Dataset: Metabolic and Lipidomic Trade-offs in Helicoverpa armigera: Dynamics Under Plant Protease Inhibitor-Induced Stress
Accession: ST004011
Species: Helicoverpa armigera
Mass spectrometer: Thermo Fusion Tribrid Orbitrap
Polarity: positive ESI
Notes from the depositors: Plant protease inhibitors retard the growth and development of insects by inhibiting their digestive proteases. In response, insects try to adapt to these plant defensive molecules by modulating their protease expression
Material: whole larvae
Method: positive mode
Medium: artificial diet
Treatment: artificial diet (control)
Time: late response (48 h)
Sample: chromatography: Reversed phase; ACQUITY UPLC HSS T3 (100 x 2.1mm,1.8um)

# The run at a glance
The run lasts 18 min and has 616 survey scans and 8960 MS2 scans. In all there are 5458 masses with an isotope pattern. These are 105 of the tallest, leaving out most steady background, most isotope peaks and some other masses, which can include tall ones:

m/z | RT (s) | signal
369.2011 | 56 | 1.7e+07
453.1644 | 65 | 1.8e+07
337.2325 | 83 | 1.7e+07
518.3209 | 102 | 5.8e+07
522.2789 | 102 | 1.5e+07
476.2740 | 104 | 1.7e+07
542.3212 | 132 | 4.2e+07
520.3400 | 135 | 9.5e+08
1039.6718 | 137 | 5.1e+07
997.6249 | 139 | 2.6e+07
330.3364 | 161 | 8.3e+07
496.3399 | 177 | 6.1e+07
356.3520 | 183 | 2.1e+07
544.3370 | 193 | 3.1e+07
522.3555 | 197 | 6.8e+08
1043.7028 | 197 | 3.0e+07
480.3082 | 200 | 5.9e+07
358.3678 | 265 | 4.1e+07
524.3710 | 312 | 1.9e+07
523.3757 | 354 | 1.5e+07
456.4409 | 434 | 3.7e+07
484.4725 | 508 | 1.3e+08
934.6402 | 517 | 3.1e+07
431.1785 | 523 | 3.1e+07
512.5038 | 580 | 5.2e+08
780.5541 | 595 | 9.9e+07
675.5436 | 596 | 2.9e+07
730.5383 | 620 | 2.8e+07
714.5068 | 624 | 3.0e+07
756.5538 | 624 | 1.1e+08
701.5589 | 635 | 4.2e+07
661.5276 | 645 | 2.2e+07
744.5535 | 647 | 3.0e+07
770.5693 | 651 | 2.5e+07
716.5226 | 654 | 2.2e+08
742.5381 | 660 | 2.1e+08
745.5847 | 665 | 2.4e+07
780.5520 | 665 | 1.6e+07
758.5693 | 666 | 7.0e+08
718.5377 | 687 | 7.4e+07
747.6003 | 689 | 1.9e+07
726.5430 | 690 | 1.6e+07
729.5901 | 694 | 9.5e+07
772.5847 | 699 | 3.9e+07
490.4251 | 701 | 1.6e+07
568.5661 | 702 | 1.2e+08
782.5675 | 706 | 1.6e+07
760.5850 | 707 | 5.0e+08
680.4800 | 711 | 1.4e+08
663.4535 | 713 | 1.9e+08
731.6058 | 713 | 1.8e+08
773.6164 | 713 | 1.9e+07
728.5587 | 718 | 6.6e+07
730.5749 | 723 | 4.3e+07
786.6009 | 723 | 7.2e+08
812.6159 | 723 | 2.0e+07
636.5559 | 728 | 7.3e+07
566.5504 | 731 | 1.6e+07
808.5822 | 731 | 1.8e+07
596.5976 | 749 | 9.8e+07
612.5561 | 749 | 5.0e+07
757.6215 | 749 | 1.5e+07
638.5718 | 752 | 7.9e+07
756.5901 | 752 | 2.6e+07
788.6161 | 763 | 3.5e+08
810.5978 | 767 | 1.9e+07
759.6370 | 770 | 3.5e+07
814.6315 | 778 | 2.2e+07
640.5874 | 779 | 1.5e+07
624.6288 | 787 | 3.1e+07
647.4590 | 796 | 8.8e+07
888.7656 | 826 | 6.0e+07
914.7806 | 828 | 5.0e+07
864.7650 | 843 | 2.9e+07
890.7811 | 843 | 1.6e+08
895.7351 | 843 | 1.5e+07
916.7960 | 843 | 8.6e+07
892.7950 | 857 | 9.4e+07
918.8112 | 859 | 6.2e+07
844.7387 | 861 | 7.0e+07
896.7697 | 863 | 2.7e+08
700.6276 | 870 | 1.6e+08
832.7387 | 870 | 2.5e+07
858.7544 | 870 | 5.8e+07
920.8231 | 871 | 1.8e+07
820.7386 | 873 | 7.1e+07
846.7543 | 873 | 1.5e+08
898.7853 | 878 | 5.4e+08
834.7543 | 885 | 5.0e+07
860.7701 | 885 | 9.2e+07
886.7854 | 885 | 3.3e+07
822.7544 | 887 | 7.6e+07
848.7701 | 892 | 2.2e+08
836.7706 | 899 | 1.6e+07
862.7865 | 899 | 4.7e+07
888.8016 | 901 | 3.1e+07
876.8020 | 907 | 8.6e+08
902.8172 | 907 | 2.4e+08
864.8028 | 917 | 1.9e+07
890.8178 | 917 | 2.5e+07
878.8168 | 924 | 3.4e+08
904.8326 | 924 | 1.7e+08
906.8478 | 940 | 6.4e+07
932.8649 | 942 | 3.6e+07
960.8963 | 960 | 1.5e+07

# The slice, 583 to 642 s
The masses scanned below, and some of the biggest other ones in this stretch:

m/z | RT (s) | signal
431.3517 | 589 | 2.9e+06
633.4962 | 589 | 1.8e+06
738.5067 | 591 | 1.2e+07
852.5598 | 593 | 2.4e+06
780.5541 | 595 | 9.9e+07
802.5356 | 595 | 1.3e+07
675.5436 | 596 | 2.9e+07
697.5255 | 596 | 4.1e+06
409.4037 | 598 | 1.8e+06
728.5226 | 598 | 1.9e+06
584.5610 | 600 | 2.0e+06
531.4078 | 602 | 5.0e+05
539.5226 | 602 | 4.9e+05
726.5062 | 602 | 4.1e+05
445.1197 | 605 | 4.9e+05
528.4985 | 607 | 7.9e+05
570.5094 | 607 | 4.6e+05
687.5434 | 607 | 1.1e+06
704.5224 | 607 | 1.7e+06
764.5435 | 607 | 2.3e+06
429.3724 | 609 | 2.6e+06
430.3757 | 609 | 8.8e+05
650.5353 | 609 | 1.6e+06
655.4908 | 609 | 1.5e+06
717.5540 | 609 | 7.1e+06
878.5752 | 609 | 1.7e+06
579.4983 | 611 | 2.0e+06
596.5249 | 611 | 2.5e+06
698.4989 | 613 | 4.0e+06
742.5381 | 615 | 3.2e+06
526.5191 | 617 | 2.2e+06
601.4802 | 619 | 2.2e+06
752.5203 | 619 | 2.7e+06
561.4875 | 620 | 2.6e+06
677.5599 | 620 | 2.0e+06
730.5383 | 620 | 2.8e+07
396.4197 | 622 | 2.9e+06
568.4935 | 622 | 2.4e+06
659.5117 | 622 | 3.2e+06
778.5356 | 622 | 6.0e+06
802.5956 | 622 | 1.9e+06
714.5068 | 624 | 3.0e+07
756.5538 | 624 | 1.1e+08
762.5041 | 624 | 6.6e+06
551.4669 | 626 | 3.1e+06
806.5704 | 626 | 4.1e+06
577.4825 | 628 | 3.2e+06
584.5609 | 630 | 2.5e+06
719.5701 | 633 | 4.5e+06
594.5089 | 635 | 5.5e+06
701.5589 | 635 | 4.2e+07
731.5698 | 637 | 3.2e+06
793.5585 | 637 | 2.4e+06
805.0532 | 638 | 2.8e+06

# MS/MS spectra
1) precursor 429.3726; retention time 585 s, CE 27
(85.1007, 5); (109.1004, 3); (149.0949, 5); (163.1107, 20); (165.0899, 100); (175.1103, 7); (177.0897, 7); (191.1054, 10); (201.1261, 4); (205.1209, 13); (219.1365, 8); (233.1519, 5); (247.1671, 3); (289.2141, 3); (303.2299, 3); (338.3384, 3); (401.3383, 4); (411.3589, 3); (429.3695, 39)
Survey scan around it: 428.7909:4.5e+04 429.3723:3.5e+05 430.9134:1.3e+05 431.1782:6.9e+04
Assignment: Composition C29H49O2+; not identified further.
Peak formulas, by exact mass: 429.3695 C29H49O2+ precursor | 401.3383 C27H45O2+ (C2H4 lost) | 233.1519 C15H21O2+ (C14H28 lost) | 219.1365 C14H19O2+ | 205.1209 C13H17O2+ | 191.1054 C12H15O2+ | 177.0897 C11H13O2+ | 175.1103 C12H15O+ | 165.0899 C10H13O2+ | 163.1107 C11H15O+ | 149.0949 C10H13O+ | 85.1007 C6H13+

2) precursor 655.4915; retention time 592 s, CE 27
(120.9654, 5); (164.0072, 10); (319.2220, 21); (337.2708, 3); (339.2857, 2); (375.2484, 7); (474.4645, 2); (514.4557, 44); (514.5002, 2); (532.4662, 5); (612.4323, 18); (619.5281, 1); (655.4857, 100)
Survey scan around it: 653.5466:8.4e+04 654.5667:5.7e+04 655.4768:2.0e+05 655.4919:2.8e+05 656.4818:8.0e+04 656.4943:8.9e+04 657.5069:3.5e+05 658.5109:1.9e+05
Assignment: Likely formula C39H68O6 ([M+Na]+, ion C39H68NaO6+). This scan alone may not settle the call.
Peak formulas, by exact mass: 655.4857 C39H68NaO6+ precursor | 612.4323 C36H61NaO6+• | 375.2484 C21H36NaO4+ | 339.2857 C19H40NaO3+ | 319.2220 C18H32NaO3+ | 164.0072 C6H5NaO4+•

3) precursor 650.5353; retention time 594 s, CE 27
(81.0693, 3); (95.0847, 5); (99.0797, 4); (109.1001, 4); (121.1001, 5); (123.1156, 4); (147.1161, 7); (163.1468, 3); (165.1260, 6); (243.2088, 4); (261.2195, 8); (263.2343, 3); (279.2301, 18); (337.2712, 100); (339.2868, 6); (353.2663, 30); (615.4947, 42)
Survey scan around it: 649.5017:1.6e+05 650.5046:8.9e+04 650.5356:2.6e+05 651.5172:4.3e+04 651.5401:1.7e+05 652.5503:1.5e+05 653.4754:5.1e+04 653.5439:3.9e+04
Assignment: Comes out with scan 2, and together they fit one molecule, C39H68O6, as [M+Na]+ there and [M+NH4]+ here. The ion is then C39H72NO6+.
Peak formulas, by exact mass: 615.4947 C39H67O5+ (H2O + NH3 lost) | 353.2663 C21H37O4+ | 339.2868 C21H39O3+ | 337.2712 C21H37O3+ | 279.2301 C18H31O2+ | 261.2195 C18H29O+ | 243.2088 C18H27+ | 165.1260 C11H17O+ | 147.1161 C11H15+ | 121.1001 C9H13+ | 109.1001 C8H13+ | 95.0847 C7H11+

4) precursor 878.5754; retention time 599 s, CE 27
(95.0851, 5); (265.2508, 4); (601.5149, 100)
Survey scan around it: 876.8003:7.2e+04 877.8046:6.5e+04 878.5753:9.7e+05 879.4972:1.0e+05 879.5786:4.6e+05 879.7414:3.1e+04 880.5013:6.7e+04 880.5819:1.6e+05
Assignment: phosphatidylinositol; PI 36:3; C45H81O13P; [M+NH4]+.
Peak formulas, by exact mass: 601.5149 C39H69O4+ | 265.2508 C18H33O+ | 95.0851 C7H11+

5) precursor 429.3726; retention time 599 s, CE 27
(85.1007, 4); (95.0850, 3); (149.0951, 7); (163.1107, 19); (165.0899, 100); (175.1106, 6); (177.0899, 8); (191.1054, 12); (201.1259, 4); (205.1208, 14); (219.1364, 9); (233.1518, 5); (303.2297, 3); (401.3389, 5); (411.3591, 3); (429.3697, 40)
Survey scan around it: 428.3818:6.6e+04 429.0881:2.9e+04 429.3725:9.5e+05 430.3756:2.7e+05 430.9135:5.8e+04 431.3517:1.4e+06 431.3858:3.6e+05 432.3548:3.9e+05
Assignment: Composition C29H49O2+; not identified further. Likely class: Prenol lipids.
Peak formulas, by exact mass: 429.3697 C29H49O2+ precursor | 401.3389 C27H45O2+ (C2H4 lost) | 233.1518 C15H21O2+ (C14H28 lost) | 219.1364 C14H19O2+ | 205.1208 C13H17O2+ | 191.1054 C12H15O2+ | 177.0899 C11H13O2+ | 175.1106 C12H15O+ | 165.0899 C10H13O2+ | 163.1107 C11H15O+ | 149.0951 C10H13O+

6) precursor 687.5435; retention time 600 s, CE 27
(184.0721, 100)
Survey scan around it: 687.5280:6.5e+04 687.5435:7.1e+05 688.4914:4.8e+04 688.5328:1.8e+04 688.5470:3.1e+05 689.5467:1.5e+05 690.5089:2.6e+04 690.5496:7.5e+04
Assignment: Likely formula C38H75N2O6P ([M+H]+, ion C38H76N2O6P+).
Peak formulas, by exact mass: 184.0721 C5H15NO4P+

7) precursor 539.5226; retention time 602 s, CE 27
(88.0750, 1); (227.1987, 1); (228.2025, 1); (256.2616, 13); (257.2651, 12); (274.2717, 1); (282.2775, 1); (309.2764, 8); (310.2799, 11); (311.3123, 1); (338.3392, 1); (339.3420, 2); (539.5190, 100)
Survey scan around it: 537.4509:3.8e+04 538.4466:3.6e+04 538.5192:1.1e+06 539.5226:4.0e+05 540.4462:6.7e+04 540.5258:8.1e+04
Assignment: Composition C34H68NO3+; not identified further. The selected precursor is its M+1 isotope peak.

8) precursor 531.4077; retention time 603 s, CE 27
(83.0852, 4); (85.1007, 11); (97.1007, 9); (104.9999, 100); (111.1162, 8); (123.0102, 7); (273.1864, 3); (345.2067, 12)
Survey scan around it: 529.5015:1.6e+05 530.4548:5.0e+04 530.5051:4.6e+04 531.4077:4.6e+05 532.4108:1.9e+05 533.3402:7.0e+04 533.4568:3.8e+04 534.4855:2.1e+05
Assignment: Likely formula C30H58O5S ([M+H]+, ion C30H59O5S+). Likely class: Carboxylic acids and derivatives.
Peak formulas, by exact mass: 345.2067 C18H33O4S+ (C12H26O lost) | 123.0102 C3H7O3S+ | 111.1162 C8H15+ | 104.9999 C3H5O2S+ | 97.1007 C7H13+ | 85.1007 C6H13+ | 83.0852 C6H11+
Chance of each structure for C30H58O5S [M+H]+: Didodecyl 3,3'-sulphinylbispropionate, CCCCCCCCCCCCOC(=O)CC[S+]([O-])CCC(=O)OCCCCCCCCCCCC 0.44 | CCCCCCCCCCCCOC(=O)CCSCCC(=O)OCCCCCCC(O)CCCCC 0.04 | CCCCCCCCCCCCOC(=O)CCSCC(O)C(=O)OCCCCCCCCCCCC 0.03 | CCCCCCCCCCCCOC(=O)CCSCCC(=O)OCCCCCCCCCCCCO (in silico) 0.03 | not listed 0.46

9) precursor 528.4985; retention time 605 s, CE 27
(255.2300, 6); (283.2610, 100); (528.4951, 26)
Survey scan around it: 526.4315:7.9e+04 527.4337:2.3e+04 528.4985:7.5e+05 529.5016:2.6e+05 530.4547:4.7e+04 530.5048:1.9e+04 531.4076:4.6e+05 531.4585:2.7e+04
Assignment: Composition C32H66NO4+; not identified further. Likely class: Fatty Acyls.
Peak formulas, by exact mass: 528.4951 C32H66NO4+ precursor | 283.2610 C18H35O2+ | 255.2300 C16H31O2+

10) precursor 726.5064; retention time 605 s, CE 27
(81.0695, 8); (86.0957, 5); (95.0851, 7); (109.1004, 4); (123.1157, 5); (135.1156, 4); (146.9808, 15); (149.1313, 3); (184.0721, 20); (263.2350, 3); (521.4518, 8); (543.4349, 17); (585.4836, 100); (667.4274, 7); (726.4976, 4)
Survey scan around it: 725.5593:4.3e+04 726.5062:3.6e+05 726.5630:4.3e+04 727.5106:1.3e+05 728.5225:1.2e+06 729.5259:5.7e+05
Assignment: Composition C40H73NO8P+; not identified further.
Peak formulas, by exact mass: 726.4976 C40H73NO8P+ precursor | 667.4274 C37H64O8P+ (C3H9N lost) | 585.4836 C38H65O4+ (C2H8NO4P lost) | 521.4518 C33H61O4+ | 184.0721 C5H15NO4P+ | 123.1157 C9H15+ | 95.0851 C7H11+ | 86.0957 C5H12N+ | 81.0695 C6H9+

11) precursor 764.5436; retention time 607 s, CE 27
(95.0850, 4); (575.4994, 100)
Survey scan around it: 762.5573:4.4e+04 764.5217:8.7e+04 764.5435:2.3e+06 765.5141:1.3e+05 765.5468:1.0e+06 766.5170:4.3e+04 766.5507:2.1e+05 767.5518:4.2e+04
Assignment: Lipid: PG 34:2 (C40H75O10P, [M+NH4]+).
Peak formulas, by exact mass: 575.4994 C37H67O4+

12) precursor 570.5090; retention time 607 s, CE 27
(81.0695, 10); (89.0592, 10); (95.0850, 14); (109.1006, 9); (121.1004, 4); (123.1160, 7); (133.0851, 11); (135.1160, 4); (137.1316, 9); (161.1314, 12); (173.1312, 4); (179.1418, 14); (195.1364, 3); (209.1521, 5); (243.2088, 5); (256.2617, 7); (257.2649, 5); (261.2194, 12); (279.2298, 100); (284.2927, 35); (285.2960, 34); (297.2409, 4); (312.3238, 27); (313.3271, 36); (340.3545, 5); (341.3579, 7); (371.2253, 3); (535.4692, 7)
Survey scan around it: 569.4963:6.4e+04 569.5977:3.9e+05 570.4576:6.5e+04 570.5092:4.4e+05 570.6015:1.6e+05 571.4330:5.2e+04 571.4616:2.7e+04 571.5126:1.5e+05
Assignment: Composition C34H68NO5+; not identified further.
Peak formulas, by exact mass: 535.4692 C34H63O4+ (H2O + NH3 lost) | 340.3545 C22H46NO+ | 312.3238 C20H42NO+ | 284.2927 C18H38NO+ | 279.2298 C18H31O2+ | 261.2194 C18H29O+ | 256.2617 C16H34NO+ | 243.2088 C18H27+ | 209.1521 C13H21O2+ | 179.1418 C12H19O+ | 161.1314 C12H17+ | 137.1316 C10H17+ | 135.1160 C10H15+ | 123.1160 C9H15+ | 121.1004 C9H13+ | 109.1006 C8H13+ | 95.0850 C7H11+ | 81.0695 C6H9+

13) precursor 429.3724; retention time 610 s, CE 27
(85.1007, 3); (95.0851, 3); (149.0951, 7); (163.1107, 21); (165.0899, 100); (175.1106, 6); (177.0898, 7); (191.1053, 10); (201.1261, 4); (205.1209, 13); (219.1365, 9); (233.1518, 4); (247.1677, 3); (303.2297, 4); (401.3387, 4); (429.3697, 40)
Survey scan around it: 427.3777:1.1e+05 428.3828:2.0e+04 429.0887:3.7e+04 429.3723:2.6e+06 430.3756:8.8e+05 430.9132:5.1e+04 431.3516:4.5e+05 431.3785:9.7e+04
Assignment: Composition C29H49O2+; not identified further.
Peak formulas, by exact mass: 429.3697 C29H49O2+ precursor | 401.3387 C27H45O2+ (C2H4 lost) | 233.1518 C15H21O2+ (C14H28 lost) | 219.1365 C14H19O2+ | 205.1209 C13H17O2+ | 201.1261 C14H17O+ | 191.1053 C12H15O2+ | 177.0898 C11H13O2+ | 175.1106 C12H15O+ | 165.0899 C10H13O2+ | 163.1107 C11H15O+ | 149.0951 C10H13O+

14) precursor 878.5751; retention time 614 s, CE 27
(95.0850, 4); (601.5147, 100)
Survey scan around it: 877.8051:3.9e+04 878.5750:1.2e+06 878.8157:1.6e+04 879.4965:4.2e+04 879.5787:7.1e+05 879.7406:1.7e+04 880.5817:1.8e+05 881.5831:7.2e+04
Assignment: [M+NH4]+ of PI 36:3, C45H81O13P (rule-based lipid annotation).
Peak formulas, by exact mass: 601.5147 C39H69O4+

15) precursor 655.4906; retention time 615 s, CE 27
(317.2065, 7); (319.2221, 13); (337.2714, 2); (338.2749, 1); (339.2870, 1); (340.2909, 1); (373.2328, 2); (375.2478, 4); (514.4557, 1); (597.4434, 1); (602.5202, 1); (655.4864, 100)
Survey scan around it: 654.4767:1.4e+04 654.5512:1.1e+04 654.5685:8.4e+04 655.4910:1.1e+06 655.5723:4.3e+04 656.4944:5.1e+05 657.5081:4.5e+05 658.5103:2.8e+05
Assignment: Likely formula C39H68O6 ([M+Na]+, ion C39H68NaO6+).
Peak formulas, by exact mass: 655.4864 C39H68NaO6+ precursor | 597.4434 C36H62NaO5+ (C3H6O lost) | 375.2478 C21H36NaO4+ | 373.2328 C21H34NaO4+ | 339.2870 C21H39O3+ | 337.2714 C21H37O3+ | 319.2221 C18H32NaO3+ | 317.2065 C18H30NaO3+

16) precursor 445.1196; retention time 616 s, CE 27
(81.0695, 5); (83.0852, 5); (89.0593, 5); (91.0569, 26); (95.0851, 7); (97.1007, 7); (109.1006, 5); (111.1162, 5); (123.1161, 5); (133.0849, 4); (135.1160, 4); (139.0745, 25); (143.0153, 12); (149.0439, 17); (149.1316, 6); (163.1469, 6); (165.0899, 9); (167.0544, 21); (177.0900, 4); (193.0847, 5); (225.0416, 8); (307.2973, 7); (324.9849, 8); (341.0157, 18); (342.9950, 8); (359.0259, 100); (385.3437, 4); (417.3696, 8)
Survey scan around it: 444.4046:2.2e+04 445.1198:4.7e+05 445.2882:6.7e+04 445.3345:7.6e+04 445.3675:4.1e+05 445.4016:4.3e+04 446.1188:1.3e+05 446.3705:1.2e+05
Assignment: Reads as siloxane background ion. The spectrum may be mixed.

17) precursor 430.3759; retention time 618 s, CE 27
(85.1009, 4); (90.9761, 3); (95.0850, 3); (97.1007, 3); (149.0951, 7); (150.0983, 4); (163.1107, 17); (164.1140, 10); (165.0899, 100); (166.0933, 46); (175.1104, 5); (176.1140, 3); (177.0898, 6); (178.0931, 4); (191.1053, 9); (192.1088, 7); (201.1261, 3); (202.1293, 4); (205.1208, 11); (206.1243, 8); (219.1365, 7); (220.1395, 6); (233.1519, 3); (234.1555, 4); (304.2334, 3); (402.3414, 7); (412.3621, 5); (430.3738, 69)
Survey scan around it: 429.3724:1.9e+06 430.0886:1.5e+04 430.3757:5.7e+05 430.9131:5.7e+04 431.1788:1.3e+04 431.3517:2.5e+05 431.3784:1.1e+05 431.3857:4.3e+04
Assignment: Composition C29H49O2+; not identified further. The selected precursor is its M+1 isotope peak.

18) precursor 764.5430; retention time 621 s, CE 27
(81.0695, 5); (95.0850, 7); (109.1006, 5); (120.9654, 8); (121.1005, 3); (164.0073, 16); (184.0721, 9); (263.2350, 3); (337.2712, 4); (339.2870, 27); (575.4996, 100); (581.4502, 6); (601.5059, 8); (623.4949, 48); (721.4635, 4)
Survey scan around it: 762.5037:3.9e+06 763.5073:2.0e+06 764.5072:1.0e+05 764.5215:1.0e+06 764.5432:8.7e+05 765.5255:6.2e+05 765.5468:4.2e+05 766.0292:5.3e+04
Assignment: Likely formula C40H75O10P ([M+NH4]+, ion C40H79NO10P+). Likely class: Glycerophospholipids. This scan alone may not settle the call. The spectrum may be mixed.
Peak formulas, by exact mass: 623.4949 C34H72O7P+ (C6H7NO3 lost) | 581.4502 C31H66O7P+ (C9H13NO3 lost) | 575.4996 C37H67O4+ | 339.2870 C21H39O3+ | 337.2712 C21H37O3+ | 184.0721 C5H15NO4P+ | 109.1006 C8H13+ | 95.0850 C7H11+ | 81.0695 C6H9+

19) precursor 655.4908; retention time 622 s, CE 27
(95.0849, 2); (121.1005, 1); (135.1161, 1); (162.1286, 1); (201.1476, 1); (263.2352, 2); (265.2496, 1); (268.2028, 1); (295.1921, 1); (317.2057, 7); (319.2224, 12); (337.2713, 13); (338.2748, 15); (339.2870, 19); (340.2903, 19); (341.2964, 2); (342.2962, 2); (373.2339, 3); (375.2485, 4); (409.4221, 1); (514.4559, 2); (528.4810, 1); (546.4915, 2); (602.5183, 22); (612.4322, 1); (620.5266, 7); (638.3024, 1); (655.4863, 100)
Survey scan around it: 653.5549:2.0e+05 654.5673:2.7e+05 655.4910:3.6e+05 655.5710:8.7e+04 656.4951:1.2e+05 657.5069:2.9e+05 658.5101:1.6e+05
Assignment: Tentative composition C39H68NaO6+. This scan alone may not settle the call.

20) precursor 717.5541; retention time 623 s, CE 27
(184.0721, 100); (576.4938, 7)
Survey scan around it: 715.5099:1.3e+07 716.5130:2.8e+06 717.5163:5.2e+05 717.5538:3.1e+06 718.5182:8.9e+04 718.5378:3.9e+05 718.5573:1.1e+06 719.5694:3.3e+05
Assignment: Likely formula C39H77N2O7P ([M+H]+, ion C39H78N2O7P+).
Peak formulas, by exact mass: 576.4938 C36H66NO4+ | 184.0721 C5H15NO4P+

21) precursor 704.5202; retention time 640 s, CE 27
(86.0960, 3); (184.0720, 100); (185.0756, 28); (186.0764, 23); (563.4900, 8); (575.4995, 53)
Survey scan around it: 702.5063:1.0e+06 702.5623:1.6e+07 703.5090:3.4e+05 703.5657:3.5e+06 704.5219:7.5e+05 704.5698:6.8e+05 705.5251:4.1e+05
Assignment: phosphatidylcholine; PC 30:1; C38H74NO8P; [M+H]+.
Peak formulas, by exact mass: 575.4995 C37H67O4+ | 184.0720 C5H15NO4P+

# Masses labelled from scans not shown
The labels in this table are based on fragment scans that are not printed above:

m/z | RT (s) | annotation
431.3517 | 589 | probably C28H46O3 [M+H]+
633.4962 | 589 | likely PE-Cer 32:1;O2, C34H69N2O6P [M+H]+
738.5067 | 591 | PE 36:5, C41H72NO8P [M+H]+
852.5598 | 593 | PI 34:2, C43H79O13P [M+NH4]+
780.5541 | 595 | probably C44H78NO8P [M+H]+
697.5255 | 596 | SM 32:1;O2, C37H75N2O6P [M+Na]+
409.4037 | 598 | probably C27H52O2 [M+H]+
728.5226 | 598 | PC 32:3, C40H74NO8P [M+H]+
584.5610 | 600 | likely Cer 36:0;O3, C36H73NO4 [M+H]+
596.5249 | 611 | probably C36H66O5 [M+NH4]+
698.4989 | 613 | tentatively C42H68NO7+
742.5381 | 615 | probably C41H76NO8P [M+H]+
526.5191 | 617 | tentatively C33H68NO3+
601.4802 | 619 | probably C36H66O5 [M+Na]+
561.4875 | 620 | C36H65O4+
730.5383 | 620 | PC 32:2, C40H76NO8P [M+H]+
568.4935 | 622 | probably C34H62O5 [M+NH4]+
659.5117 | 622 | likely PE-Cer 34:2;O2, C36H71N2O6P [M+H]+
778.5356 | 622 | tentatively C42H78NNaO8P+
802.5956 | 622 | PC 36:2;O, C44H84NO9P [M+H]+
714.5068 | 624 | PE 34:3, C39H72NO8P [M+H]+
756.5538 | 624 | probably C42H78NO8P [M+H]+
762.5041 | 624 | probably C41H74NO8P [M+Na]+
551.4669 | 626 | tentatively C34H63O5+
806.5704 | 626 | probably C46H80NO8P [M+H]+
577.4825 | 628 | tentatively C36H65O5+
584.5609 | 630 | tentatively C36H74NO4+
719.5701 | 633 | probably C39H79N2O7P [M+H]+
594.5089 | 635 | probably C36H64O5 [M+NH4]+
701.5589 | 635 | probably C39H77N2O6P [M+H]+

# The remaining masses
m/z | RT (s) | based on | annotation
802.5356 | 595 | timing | probably [M+Na]+ of the molecule that gives 780.5541 (C44H78NO8P)
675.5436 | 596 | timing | probably [M+H]+ of the molecule that gives 697.5255 (SM 32:1;O2)
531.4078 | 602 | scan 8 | probably C30H58O5S [M+H]+
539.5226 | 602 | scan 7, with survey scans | probably an isotope peak of 538.5192
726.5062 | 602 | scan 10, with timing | C40H73NO8P+, though it may just be [M+Na]+ of the molecule that gives 704.5224 (PC 30:1)
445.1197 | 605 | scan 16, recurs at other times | probably a siloxane background ion (perhaps background, or a peak's tail)
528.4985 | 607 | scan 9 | C32H66NO4+
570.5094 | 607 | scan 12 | C34H68NO5+
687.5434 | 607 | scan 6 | probably C38H75N2O6P [M+H]+
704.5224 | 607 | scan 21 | PC 30:1, C38H74NO8P [M+H]+
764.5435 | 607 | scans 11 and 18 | PG 34:2 or its isomer BMP, C40H75O10P [M+NH4]+
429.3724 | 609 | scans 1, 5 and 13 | C29H49O2+
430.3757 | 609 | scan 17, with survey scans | probably an isotope peak of 429.3724
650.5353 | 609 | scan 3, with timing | probably [M+NH4]+ of the molecule that gives 655.4908 (C39H68O6)
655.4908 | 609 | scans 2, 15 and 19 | probably C39H68O6 [M+Na]+
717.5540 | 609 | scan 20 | probably C39H77N2O7P [M+H]+
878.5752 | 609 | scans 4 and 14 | PI 36:3, C45H81O13P [M+NH4]+
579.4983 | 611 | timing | probably [M+H]+ of the molecule that gives 596.5249 (C36H66O5)
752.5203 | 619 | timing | probably [M+Na]+ of the molecule that gives 730.5383 (PC 32:2)
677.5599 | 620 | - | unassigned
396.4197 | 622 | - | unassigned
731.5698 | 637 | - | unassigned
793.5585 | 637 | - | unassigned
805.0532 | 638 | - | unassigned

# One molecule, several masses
- At 595 s, 2 masses probably come from one molecule, C44H78NO8P: 780.5541 [M+H]+ and 802.5356 [M+Na]+.
- At 596 s, 2 masses probably come from one molecule, SM 32:1;O2 (C37H75N2O6P): 697.5255 [M+Na]+ and 675.5436 [M+H]+.
- At 609 s, 2 masses probably come from one molecule, C39H68O6: 655.4908 [M+Na]+ and 650.5353 [M+NH4]+.
- At 611 s, 2 masses probably come from one molecule, C36H66O5: 596.5249 [M+NH4]+ and 579.4983 [M+H]+.
- At 620 s, 2 masses probably come from one molecule, PC 32:2 (C40H76NO8P): 730.5383 [M+H]+ and 752.5203 [M+Na]+.